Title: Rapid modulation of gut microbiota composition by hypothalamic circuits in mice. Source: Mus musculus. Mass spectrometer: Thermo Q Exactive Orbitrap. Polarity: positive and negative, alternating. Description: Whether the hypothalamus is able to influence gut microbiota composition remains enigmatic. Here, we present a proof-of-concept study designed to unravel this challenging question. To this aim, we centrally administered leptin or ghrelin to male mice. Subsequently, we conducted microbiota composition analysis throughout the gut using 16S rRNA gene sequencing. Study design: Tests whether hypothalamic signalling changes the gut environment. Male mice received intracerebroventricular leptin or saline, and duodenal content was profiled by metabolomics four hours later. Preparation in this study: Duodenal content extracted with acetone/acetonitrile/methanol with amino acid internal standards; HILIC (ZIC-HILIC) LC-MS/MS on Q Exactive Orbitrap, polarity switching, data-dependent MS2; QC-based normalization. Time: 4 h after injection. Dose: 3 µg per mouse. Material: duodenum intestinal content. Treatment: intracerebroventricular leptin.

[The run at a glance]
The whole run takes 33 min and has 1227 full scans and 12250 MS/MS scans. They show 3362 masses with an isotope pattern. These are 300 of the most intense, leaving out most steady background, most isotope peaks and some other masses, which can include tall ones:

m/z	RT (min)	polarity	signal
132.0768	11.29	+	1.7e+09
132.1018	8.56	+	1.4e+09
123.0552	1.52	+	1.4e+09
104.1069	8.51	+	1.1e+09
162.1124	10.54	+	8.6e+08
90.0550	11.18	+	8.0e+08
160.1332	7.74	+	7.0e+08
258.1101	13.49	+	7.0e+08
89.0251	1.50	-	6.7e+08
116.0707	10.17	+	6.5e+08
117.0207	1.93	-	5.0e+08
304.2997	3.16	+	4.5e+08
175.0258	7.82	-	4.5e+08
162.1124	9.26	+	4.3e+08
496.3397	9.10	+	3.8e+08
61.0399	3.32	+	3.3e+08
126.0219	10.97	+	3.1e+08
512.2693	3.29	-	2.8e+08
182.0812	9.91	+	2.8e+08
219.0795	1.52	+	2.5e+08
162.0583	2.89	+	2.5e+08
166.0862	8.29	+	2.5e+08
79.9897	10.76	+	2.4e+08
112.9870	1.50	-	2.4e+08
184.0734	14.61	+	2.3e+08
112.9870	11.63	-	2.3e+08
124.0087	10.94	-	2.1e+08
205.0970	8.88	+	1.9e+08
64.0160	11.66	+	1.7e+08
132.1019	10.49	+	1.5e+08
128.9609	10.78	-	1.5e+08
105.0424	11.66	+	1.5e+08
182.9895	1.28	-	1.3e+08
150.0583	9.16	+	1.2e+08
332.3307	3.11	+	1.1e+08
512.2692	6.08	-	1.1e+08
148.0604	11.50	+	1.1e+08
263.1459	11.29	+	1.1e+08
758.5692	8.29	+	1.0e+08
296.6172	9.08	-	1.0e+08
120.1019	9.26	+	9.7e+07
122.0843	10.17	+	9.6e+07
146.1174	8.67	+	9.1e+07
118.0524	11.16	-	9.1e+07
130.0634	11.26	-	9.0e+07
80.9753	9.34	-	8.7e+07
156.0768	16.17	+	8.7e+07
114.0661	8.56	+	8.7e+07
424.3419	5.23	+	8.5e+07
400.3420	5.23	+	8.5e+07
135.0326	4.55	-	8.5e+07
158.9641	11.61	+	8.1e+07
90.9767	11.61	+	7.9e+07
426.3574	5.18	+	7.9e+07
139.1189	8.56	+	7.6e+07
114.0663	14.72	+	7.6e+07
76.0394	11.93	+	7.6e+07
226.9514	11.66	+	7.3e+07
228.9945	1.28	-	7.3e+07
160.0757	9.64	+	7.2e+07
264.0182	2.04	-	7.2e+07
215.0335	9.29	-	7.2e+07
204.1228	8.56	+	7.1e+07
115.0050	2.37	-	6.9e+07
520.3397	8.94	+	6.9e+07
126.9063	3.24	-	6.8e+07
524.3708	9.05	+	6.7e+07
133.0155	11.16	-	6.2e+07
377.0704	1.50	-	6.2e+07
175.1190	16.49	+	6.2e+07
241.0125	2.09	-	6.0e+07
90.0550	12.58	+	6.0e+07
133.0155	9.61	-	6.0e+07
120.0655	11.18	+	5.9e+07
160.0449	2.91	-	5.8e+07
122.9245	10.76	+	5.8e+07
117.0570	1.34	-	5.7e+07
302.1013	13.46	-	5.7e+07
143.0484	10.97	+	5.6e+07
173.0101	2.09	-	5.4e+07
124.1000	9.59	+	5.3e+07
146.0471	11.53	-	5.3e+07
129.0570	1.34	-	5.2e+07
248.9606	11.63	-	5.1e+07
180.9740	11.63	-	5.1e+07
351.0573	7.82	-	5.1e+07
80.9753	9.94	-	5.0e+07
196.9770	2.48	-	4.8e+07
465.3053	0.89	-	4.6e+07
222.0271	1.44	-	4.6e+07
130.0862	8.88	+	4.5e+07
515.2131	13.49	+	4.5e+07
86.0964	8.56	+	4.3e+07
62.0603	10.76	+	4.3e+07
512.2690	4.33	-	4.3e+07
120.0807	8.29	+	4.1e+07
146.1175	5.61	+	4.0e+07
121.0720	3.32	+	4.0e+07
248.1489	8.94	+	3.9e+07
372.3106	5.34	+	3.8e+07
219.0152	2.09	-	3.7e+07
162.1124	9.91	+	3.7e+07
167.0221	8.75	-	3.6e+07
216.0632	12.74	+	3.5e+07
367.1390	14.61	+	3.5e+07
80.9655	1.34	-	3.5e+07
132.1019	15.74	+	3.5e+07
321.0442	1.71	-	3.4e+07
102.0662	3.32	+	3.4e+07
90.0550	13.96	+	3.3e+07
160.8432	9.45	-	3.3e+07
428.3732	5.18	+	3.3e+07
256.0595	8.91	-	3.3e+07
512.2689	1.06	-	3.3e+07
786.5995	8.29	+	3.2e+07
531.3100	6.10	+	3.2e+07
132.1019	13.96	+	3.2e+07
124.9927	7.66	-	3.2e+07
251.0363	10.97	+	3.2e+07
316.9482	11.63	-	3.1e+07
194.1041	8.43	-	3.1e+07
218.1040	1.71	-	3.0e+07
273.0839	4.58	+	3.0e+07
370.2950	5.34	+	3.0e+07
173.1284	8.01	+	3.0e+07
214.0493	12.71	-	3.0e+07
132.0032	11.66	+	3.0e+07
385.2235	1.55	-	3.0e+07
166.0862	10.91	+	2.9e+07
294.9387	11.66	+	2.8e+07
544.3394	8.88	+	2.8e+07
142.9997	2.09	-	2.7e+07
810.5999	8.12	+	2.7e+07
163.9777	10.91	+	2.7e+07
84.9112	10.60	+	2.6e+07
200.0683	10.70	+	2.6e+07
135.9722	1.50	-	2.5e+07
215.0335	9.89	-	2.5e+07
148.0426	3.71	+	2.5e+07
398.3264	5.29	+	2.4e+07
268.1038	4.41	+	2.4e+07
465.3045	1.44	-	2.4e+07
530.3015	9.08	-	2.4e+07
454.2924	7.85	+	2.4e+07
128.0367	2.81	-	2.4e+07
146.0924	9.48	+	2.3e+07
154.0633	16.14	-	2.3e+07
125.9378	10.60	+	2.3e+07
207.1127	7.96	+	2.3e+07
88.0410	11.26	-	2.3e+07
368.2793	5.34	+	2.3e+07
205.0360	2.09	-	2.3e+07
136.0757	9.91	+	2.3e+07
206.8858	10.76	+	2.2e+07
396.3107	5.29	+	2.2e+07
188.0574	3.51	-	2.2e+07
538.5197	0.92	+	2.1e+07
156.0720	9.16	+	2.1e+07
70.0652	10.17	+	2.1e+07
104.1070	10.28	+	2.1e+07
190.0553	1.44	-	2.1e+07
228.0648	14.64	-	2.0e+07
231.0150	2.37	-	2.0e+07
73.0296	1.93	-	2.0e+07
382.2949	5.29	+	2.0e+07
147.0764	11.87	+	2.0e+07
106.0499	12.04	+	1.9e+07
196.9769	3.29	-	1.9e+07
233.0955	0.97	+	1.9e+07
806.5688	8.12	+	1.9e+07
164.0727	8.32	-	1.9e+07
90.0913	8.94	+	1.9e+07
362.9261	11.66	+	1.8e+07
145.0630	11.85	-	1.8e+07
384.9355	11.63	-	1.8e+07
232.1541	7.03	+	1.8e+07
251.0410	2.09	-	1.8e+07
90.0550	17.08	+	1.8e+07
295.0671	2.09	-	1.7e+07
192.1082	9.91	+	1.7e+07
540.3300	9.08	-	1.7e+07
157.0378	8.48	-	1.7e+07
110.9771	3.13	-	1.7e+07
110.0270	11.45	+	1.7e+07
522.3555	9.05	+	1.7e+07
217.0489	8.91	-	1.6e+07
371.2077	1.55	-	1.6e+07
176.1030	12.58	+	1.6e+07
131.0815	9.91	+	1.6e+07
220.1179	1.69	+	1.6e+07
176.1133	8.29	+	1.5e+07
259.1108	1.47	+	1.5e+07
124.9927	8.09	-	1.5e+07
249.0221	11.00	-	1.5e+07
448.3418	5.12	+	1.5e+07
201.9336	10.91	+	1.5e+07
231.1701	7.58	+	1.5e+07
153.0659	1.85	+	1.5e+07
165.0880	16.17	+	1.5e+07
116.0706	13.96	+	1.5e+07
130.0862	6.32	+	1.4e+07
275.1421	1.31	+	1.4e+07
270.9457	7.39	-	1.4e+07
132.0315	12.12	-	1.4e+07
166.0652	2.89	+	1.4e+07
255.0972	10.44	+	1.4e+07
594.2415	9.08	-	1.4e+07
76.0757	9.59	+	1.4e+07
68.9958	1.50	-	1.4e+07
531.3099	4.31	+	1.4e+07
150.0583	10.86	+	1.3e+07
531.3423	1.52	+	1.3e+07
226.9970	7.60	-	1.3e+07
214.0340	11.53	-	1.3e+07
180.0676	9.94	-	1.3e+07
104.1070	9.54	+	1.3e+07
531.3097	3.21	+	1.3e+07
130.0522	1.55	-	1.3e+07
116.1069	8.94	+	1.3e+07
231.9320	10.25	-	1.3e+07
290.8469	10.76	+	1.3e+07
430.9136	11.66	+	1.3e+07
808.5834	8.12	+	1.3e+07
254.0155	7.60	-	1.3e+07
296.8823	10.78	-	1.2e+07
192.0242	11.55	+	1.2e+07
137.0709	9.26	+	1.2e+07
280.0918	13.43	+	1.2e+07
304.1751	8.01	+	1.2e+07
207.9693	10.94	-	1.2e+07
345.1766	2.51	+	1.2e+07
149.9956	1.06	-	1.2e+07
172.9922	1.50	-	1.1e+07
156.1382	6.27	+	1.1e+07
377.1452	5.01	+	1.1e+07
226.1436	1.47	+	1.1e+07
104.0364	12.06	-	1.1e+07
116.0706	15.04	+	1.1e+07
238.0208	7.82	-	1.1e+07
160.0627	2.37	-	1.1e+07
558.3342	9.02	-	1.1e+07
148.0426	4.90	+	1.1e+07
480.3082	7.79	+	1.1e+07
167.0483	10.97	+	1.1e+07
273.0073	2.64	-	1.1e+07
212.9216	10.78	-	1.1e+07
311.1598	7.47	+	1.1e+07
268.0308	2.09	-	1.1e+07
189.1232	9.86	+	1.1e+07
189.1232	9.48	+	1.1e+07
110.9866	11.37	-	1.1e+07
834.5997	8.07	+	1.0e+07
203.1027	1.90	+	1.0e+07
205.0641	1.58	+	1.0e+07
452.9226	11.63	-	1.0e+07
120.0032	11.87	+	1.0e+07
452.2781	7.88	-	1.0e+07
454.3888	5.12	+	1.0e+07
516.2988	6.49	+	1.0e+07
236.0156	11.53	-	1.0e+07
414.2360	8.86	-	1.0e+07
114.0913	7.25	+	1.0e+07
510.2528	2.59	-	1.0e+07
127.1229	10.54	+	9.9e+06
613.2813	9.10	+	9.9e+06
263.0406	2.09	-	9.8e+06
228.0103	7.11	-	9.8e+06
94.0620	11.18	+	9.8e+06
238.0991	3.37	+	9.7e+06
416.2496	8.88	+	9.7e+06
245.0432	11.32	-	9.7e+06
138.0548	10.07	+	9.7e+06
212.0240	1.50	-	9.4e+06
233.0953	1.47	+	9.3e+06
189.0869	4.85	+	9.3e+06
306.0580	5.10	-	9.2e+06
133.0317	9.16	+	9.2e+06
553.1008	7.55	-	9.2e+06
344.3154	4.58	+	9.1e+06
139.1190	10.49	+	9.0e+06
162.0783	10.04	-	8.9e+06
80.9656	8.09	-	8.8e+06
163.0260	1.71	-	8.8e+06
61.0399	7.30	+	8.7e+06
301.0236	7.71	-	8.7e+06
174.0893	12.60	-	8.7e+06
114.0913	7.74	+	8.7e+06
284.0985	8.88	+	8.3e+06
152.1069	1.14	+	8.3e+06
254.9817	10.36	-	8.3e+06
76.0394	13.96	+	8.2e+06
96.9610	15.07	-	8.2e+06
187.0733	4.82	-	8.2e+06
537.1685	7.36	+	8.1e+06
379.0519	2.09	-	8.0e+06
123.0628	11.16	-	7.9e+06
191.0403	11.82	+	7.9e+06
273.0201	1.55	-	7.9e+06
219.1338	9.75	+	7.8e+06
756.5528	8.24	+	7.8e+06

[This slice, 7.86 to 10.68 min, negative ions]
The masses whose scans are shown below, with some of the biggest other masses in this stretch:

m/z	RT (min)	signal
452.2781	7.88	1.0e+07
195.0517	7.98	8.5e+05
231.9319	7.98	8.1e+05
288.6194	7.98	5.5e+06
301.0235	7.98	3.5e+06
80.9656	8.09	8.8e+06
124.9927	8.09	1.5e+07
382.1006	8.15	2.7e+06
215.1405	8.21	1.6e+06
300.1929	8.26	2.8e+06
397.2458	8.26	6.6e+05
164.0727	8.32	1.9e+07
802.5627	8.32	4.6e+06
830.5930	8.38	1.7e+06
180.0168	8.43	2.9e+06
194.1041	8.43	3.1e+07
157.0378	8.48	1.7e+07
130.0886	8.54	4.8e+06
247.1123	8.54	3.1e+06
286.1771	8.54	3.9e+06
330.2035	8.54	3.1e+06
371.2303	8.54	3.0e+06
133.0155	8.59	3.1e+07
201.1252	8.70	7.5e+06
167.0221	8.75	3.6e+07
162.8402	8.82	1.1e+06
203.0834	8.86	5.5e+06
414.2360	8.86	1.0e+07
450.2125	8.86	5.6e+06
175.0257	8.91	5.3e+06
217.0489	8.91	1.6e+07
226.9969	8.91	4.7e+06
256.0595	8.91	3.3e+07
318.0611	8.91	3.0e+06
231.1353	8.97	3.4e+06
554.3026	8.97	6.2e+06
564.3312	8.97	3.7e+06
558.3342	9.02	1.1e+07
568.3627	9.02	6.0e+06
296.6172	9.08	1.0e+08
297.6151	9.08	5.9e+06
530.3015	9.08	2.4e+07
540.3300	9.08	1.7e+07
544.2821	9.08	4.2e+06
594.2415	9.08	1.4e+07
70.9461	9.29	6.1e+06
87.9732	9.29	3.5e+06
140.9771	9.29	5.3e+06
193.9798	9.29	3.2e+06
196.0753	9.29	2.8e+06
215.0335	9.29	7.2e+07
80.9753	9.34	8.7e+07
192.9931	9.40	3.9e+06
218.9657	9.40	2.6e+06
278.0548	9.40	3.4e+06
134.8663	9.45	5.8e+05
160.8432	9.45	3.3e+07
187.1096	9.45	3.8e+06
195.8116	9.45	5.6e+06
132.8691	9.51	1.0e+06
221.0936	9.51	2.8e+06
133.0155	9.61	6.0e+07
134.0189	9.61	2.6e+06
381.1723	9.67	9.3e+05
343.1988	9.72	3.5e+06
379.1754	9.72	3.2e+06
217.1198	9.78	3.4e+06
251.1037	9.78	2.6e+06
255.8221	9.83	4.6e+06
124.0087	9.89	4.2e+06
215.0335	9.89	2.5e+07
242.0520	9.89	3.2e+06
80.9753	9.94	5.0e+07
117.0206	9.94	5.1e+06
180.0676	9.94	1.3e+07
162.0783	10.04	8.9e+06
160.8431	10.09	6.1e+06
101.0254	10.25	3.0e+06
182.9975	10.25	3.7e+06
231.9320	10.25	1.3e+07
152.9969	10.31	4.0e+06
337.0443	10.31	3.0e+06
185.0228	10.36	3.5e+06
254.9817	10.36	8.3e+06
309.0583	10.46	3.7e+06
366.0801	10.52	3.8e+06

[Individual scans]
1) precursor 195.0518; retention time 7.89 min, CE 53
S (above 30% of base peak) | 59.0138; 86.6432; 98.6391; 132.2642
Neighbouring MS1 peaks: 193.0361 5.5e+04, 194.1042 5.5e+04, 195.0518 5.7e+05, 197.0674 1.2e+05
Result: Best ion formula, uncertain: C6H11O7-. A better scan would help confirm this. Much of the strong signal is not assigned to this ion.

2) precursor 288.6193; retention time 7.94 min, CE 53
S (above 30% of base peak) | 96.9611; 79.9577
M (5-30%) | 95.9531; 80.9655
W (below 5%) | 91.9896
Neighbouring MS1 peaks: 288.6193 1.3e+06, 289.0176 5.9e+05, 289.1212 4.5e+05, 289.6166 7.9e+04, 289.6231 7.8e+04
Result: Likely multiply charged ion. This ion alone may not settle the call.

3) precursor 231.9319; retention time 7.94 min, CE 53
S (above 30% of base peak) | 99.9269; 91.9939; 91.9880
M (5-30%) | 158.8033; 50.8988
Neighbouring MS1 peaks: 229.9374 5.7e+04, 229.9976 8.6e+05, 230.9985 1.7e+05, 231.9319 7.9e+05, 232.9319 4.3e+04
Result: Likely inorganic or metal-containing ion.

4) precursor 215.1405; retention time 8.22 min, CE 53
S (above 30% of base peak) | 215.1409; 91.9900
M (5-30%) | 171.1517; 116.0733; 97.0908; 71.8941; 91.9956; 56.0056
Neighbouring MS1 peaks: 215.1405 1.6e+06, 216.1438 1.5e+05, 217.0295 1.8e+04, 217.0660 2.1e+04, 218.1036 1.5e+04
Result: Tentatively Valylvaline, CC(C)C(N)C(=O)NC(C(=O)O)C(C)C or a related isomer (C10H20N2O3, [M-H]-).

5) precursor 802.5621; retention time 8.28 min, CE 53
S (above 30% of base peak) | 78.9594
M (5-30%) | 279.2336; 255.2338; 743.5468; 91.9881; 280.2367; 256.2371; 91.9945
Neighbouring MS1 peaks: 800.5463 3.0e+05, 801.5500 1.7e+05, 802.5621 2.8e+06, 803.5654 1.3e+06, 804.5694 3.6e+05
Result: Ion C43H81NO10P-, likely [M+HCOO]- of C42H80NO8P; structure open. Class: Glycerophospholipids. A better scan would help confirm this.
Peak formulas, by exact mass: m/z 743.5468 C41H78NO8P-•; m/z 279.2336 C18H31O2-; m/z 255.2338 C16H31O2-; m/z 78.9594 O3P-

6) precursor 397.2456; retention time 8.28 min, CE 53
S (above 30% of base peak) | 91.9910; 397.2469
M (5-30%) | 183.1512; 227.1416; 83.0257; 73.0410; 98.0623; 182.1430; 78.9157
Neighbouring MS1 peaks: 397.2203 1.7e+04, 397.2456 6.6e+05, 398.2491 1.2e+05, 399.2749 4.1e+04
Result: By mass alone: 73.0410 C2H5N2O-. Ranked ion formulas (unconfirmed): C19H33N4O5- 0.19.

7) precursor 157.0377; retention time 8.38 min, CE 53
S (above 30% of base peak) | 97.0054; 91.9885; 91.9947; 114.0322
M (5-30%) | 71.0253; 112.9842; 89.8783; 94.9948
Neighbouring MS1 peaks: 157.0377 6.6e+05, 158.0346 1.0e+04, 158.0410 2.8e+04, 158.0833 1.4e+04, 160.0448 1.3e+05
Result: Tentatively Allantoin, NC(=O)NC1N=C(O)N=C1O or a related isomer (C4H6N4O3, [M-H]-). Much of the strong signal is not assigned to this ion.

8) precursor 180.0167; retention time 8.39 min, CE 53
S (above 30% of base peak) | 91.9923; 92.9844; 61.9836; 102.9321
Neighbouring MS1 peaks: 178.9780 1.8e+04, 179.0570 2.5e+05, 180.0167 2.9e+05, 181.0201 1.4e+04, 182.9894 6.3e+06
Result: Likely inorganic or metal-containing ion.

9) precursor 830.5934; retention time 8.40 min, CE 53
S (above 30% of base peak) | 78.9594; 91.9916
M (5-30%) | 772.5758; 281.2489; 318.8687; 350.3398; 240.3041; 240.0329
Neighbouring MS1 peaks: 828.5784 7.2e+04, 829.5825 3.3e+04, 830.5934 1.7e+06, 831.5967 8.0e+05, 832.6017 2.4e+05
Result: Best ion formula, uncertain: C45H85NO10P-. A better scan would help confirm this.
Peak formulas, by exact mass: m/z 281.2489 C18H33O2-; m/z 78.9594 O3P-

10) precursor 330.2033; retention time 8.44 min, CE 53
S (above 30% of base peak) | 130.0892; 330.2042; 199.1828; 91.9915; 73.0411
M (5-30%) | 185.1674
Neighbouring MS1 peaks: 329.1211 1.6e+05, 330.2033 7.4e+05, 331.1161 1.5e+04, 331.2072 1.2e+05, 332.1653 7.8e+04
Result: Best ion formula, uncertain: C15H28N3O5-. A better scan would help confirm this.

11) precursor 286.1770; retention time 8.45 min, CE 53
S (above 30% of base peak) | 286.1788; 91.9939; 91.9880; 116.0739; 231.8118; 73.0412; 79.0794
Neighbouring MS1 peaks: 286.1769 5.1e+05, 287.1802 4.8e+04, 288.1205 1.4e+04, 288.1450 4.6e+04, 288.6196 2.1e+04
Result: Ion formula C13H24N3O4-; adduct and structure open. A better scan would help confirm this. Much of the strong signal is not assigned to this ion.

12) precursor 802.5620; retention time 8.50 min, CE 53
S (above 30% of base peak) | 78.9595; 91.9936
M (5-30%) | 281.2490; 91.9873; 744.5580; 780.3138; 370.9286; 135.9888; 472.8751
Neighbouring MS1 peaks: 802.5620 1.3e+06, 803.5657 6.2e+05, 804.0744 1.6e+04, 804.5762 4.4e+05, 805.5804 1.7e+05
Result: Ion formula C43H81NO10P-; adduct and structure open. A better scan would help confirm this.

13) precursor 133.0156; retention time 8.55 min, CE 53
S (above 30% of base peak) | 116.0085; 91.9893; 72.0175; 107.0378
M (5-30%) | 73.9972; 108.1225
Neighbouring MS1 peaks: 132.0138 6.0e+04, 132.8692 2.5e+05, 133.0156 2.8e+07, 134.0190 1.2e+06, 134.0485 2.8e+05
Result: Best ion formula, uncertain: C5HN4O-. A better scan would help confirm this. Much of the strong signal is not assigned to this ion.

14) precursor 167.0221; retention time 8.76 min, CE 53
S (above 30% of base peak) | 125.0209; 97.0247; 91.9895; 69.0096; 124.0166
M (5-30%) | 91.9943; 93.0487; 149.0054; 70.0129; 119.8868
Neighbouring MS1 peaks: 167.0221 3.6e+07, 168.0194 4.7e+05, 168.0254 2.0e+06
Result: Best ion formula, uncertain: C5H3N4O3-. Much of the strong signal is not assigned to this ion.

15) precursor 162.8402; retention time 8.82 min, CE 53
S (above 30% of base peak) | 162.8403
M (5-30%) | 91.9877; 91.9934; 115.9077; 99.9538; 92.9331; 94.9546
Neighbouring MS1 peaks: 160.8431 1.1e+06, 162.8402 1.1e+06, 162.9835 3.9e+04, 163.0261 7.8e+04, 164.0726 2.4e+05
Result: Likely inorganic or metal-containing ion.

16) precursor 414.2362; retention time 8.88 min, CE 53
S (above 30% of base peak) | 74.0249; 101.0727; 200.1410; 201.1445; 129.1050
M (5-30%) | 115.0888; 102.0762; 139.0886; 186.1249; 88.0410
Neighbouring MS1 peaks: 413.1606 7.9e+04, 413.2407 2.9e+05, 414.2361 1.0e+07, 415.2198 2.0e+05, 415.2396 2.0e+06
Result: Ion C18H32N5O6-, likely [M-H]- of C18H33N5O6; structure open. Class: Polypeptides. A better scan would help confirm this.
Peak formulas, by exact mass: m/z 200.1410 C9H18N3O2-; m/z 186.1249 C8H16N3O2-; m/z 139.0886 C7H11N2O-; m/z 115.0888 C5H11N2O-; m/z 101.0727 C4H9N2O-; m/z 88.0410 C3H6NO2-; m/z 74.0249 C2H4NO2-
Possible structures for C18H33N5O6 [M-H]- (probability): CCC(C)C(N)C(=O)NCC(=O)NC(C(=O)NC(C)C(=O)NCC(=O)O)C(C)C 0.12; CC(NC(=O)C(N)C(C)C)C(=O)NC(C(=O)NC(C)C(=O)NCC(=O)O)C(C)C 0.06; CC(C)CC(N)C(=O)NCC(=O)NC(C(=O)NC(C)C(=O)NCC(=O)O)C(C)C (in silico) 0.03; something else 0.79

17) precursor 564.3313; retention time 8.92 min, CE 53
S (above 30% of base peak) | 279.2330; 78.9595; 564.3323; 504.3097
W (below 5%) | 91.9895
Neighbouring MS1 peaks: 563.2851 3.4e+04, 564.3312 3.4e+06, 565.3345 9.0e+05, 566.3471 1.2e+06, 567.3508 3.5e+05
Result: Fragments are those of a lysophosphatidylcholine. Mass fits LPC 18:2, C26H50NO7P, as [M+HCOO]-.
Peak formulas, by exact mass: m/z 564.3323 C27H51NO9P- (precursor); m/z 504.3097 C25H47NO7P-; m/z 279.2330 C18H31O2-; m/z 78.9595 O3P-

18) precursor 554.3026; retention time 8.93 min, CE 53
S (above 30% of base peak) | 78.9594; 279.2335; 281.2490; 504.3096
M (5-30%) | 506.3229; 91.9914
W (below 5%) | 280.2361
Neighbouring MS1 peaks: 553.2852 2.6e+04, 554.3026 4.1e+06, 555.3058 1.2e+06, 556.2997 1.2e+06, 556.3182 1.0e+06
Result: Appears at about the same time as scan 17, and the two masses fit one molecule, C26H50NO7P, as [M+HCOO]- there and [M+Cl]- here. A weak lead: LPC 18:2, C26H50NO7P, [M+Cl]-. A better scan would help confirm this.
Peak formulas, by exact mass: m/z 281.2490 C18H33O2-; m/z 279.2335 C18H31O2-

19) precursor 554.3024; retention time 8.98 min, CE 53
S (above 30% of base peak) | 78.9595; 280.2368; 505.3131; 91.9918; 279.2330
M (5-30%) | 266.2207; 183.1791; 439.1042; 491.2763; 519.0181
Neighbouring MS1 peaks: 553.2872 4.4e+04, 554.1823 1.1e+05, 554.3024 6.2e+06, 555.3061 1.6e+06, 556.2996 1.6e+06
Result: Elutes with scan 17, and together they fit one molecule, C26H50NO7P, as [M+HCOO]- there and [M+Cl]- here. A weak lead: LPC 18:2, C26H50NO7P, [M+Cl]-. A better scan would help confirm this.
Peak formulas, by exact mass: m/z 279.2330 C18H31O2-; m/z 91.9918 C2H3ClNO-

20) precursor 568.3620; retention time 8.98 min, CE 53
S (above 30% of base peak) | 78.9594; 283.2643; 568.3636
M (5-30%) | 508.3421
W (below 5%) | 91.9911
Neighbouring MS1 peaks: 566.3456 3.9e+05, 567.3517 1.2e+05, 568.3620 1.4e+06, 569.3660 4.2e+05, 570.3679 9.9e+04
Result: lysophosphatidylcholine; LPC 18:0; C26H54NO7P; [M+HCOO]-.
Peak formulas, by exact mass: m/z 568.3636 C27H55NO9P- (precursor); m/z 508.3421 C25H51NO7P-; m/z 283.2643 C18H35O2-; m/z 78.9594 O3P-

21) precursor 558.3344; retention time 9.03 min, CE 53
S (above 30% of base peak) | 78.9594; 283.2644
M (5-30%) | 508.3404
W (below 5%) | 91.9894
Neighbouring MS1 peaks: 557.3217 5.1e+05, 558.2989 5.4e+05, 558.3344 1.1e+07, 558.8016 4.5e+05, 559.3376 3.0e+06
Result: Appears at about the same time as scan 20, and the two masses fit one molecule, C26H54NO7P, as [M+HCOO]- there and [M+Cl]- here. A weak lead: LPC 18:0, C26H54NO7P, [M+Cl]-.
Peak formulas, by exact mass: m/z 283.2644 C18H35O2-

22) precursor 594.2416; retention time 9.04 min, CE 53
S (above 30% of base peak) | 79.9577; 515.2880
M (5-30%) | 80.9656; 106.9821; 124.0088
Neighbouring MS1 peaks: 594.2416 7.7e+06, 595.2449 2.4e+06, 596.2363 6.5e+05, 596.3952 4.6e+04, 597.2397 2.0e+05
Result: Ion C26H44NO10S2-, likely [M-H]- of C26H45NO10S2; structure open. Class: Steroids and steroid derivatives.
Peak formulas, by exact mass: m/z 515.2880 C26H43O10-; m/z 80.9656 HO3S-
Possible structures for C26H45NO10S2 [M-H]- (probability): 3-Sulfocholyltaurine, CC(CCC(=O)NCCS(=O)(=O)O)C1CCC2C3C(O)CC4CC(OS(=O)(=O)O)CCC4(C)C3CC(O)C12C 0.08; CC(CCC(=O)NCCS(=O)(=O)O)C1CCC2C3C(OS(=O)(=O)O)C(O)C4CC(O)CCC4(C)C3CCC12C 0.06; something else 0.86

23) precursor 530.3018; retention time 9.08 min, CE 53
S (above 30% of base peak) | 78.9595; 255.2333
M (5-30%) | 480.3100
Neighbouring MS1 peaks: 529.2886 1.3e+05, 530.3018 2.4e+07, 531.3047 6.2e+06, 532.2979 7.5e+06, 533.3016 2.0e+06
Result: Likely the lipid LPC 16:0 (C24H50NO7P, [M+Cl]-).
Peak formulas, by exact mass: m/z 255.2333 C16H31O2-

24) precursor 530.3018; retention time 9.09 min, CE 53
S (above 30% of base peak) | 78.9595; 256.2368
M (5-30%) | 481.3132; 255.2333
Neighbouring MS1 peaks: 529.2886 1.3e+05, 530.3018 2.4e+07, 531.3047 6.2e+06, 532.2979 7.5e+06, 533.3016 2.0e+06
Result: A weak lead: LPC 16:0, C24H50NO7P, [M+Cl]-.
Peak formulas, by exact mass: m/z 255.2333 C16H31O2-

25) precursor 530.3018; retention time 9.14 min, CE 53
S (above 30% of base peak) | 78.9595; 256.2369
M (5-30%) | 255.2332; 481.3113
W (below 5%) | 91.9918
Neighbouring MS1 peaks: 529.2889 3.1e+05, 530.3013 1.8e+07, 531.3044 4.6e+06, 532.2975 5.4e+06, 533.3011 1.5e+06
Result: A weak lead: LPC 16:0, C24H50NO7P, [M+Cl]-.
Peak formulas, by exact mass: m/z 255.2332 C16H31O2-; m/z 91.9918 C2H3ClNO-

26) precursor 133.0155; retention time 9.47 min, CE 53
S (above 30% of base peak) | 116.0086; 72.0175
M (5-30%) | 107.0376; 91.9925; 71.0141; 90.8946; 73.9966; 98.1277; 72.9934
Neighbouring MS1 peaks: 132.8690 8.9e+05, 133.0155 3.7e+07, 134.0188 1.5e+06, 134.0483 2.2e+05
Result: Best ion formula, uncertain: C5HN4O-. A better scan would help confirm this. Much of the strong signal is not assigned to this ion.

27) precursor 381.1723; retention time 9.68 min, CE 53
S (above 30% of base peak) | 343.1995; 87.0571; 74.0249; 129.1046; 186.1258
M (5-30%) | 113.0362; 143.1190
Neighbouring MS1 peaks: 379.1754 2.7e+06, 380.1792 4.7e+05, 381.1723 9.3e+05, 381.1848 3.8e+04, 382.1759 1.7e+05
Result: By mass alone: 143.1190 C7H15N2O-, 113.0362 C4H5N2O2-, 74.0249 C2H4NO2-. Commonly read as 74.0249 (glycinate), though other structures fit.

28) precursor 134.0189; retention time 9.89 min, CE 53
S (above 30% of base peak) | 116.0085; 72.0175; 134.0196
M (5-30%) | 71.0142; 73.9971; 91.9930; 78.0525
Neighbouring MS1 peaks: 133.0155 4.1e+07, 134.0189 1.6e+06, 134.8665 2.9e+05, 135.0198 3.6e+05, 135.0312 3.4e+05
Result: Best ion formula, uncertain: C5HN4O-. The selected precursor is its M+1 isotope peak.

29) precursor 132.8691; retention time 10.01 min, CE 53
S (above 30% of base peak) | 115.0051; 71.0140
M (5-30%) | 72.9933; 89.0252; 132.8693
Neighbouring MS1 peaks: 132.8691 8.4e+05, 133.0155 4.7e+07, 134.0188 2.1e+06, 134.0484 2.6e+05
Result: No confident match or formula. The spectrum may be mixed.

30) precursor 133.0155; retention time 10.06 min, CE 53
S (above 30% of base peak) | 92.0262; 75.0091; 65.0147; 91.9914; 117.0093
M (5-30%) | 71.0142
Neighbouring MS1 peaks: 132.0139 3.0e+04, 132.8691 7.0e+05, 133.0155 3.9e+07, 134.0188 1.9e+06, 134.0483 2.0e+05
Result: By mass alone: 75.0091 C2H3O3-, 71.0142 C3H3O2-.

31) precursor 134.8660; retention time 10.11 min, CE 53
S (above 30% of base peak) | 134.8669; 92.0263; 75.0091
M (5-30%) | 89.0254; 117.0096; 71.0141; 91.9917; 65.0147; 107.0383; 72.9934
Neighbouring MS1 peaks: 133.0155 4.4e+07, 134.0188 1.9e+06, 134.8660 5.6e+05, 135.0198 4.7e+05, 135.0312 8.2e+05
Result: Not annotated. The spectrum may be mixed.

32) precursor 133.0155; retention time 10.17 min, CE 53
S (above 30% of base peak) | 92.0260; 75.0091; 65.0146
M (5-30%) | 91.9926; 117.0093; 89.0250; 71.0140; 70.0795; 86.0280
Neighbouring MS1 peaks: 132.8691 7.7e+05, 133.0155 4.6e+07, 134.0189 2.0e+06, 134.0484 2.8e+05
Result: Neutral losses: CO2 to 89.0250. By mass alone: 75.0091 C2H3O3-, 71.0140 C3H3O2-.

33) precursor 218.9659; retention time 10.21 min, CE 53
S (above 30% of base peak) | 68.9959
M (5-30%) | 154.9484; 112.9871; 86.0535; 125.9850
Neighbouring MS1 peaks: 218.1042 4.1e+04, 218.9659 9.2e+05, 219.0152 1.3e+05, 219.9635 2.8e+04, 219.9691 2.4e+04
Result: Best ion formula, uncertain: C3H2ClF6O2-.
Peak formulas, by exact mass: m/z 68.9959 CF3-

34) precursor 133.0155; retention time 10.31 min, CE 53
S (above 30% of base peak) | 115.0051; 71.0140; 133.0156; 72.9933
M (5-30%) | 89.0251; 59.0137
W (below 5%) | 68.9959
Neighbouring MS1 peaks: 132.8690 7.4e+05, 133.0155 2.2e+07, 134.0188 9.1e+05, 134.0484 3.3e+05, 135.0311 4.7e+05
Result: Best ion formula, uncertain: C5HN4O-. A better scan would help confirm this.

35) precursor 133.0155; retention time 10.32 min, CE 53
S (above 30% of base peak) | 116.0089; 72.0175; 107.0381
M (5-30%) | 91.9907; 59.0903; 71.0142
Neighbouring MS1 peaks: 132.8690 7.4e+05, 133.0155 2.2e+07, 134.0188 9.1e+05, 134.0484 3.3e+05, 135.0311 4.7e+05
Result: Best ion formula, uncertain: C5HN4O-. A better scan would help confirm this. Much of the strong signal is not assigned to this ion.

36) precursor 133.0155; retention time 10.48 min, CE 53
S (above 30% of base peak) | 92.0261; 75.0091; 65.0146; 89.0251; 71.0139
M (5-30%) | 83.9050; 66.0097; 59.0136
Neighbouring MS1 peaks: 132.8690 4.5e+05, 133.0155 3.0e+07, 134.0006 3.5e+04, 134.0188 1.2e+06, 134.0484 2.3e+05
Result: Ion C4H5O5-, likely [M-H]- of C4H6O5; structure open.

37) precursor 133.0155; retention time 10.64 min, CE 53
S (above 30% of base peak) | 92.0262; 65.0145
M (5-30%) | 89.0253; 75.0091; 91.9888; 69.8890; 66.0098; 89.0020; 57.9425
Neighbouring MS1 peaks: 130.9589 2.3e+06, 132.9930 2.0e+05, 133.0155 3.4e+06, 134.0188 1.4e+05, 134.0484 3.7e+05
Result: Best ion formula, uncertain: C5HN4O-. Much of the strong signal is not assigned to this ion.

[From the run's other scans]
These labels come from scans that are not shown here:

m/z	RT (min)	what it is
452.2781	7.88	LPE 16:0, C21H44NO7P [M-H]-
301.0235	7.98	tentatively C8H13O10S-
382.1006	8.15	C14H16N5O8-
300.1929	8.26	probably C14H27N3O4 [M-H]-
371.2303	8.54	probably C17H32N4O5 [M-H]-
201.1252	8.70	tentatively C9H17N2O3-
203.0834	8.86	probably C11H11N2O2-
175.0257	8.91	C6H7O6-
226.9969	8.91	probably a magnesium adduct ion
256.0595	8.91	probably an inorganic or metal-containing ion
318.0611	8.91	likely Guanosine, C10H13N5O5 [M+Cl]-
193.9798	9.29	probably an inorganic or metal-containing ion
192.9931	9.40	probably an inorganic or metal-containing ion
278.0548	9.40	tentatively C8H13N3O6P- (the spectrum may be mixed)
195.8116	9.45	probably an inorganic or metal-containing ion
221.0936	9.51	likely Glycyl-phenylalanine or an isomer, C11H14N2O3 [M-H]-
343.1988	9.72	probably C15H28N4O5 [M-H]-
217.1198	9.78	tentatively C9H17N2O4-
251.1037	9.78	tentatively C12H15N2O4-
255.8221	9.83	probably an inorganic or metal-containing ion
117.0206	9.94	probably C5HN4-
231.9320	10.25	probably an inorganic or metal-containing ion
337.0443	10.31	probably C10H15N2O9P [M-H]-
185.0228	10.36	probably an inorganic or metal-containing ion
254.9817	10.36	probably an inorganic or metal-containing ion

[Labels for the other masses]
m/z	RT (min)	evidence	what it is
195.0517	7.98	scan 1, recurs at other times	tentatively C6H11O7- (the spectrum may be mixed) (perhaps background, or a peak's tail)
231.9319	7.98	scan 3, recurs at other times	probably an inorganic or metal-containing ion (perhaps background, or a peak's tail)
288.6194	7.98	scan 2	probably a multiply charged ion
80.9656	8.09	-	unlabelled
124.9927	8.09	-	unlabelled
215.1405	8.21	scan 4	tentatively Valylvaline or an isomer, C10H20N2O3 [M-H]-
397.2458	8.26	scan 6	unlabelled
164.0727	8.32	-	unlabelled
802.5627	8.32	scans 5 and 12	probably C42H80NO8P [M+HCOO]-
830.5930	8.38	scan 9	tentatively C45H85NO10P-
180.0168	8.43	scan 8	probably an inorganic or metal-containing ion
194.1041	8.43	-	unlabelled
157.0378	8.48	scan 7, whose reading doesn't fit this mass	unlabelled
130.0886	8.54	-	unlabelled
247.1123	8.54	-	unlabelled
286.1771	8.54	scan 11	probably C13H24N3O4- (the spectrum may be mixed)
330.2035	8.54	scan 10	tentatively C15H28N3O5-
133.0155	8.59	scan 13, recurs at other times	tentatively C5HN4O- (the spectrum may be mixed) (perhaps background, or a peak's tail)
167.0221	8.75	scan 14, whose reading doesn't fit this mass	unlabelled
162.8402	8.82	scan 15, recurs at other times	probably an inorganic or metal-containing ion (perhaps background, or a peak's tail)
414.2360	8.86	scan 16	probably C18H33N5O6 [M-H]-
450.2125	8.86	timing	probably [M+Cl]- of the molecule that gives 414.2360 (C18H33N5O6)
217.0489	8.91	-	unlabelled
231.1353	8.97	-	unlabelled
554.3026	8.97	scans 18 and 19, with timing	probably [M+Cl]- of the molecule that gives 564.3312 (LPC 18:2)
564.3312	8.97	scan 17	LPC 18:2, C26H50NO7P [M+HCOO]-
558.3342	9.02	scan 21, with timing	probably [M+Cl]- of the molecule that gives 568.3627 (LPC 18:0)
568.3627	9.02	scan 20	LPC 18:0, C26H54NO7P [M+HCOO]-
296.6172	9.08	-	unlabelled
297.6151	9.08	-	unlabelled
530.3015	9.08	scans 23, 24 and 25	likely LPC 16:0, C24H50NO7P [M+Cl]-
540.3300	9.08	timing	probably [M+HCOO]- of the molecule that gives 530.3015 (likely LPC 16:0)
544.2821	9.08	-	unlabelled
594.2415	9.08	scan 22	probably C26H45NO10S2 [M-H]-
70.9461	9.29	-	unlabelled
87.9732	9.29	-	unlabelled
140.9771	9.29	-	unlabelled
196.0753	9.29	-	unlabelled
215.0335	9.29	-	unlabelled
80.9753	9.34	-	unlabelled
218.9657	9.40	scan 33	tentatively C3H2ClF6O2-
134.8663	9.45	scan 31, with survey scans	probably an isotope peak of 132.8691
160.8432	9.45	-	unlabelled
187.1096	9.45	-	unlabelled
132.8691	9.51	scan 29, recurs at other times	unlabelled (perhaps background, or a peak's tail)
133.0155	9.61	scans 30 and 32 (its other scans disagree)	unlabelled
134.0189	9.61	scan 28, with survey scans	probably an isotope peak of 133.0155
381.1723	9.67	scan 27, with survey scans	probably an isotope peak of 379.1754
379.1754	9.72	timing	probably [M+Cl]- of the molecule that gives 343.1988 (C15H28N4O5)
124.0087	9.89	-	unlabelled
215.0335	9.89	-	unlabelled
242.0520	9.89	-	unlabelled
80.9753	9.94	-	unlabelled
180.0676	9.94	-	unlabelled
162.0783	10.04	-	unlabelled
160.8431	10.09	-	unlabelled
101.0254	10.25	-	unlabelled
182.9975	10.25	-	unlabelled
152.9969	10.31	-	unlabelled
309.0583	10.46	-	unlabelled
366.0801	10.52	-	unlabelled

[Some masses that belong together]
- At 8.86 min, 2 masses probably come from one molecule, C18H33N5O6: 414.2360 [M-H]- and 450.2125 [M+Cl]-.
- At 8.97 min, 2 masses probably come from one molecule, LPC 18:2 (C26H50NO7P): 564.3312 [M+HCOO]- and 554.3026 [M+Cl]-.
- At 9.02 min, 2 masses probably come from one molecule, LPC 18:0 (C26H54NO7P): 568.3627 [M+HCOO]- and 558.3342 [M+Cl]-.
- At 9.08 min, 2 masses probably come from one molecule, likely LPC 16:0 (C24H50NO7P): 530.3015 [M+Cl]- and 540.3300 [M+HCOO]-.
- At 9.72 min, 2 masses probably come from one molecule, C15H28N4O5: 343.1988 [M-H]- and 379.1754 [M+Cl]-.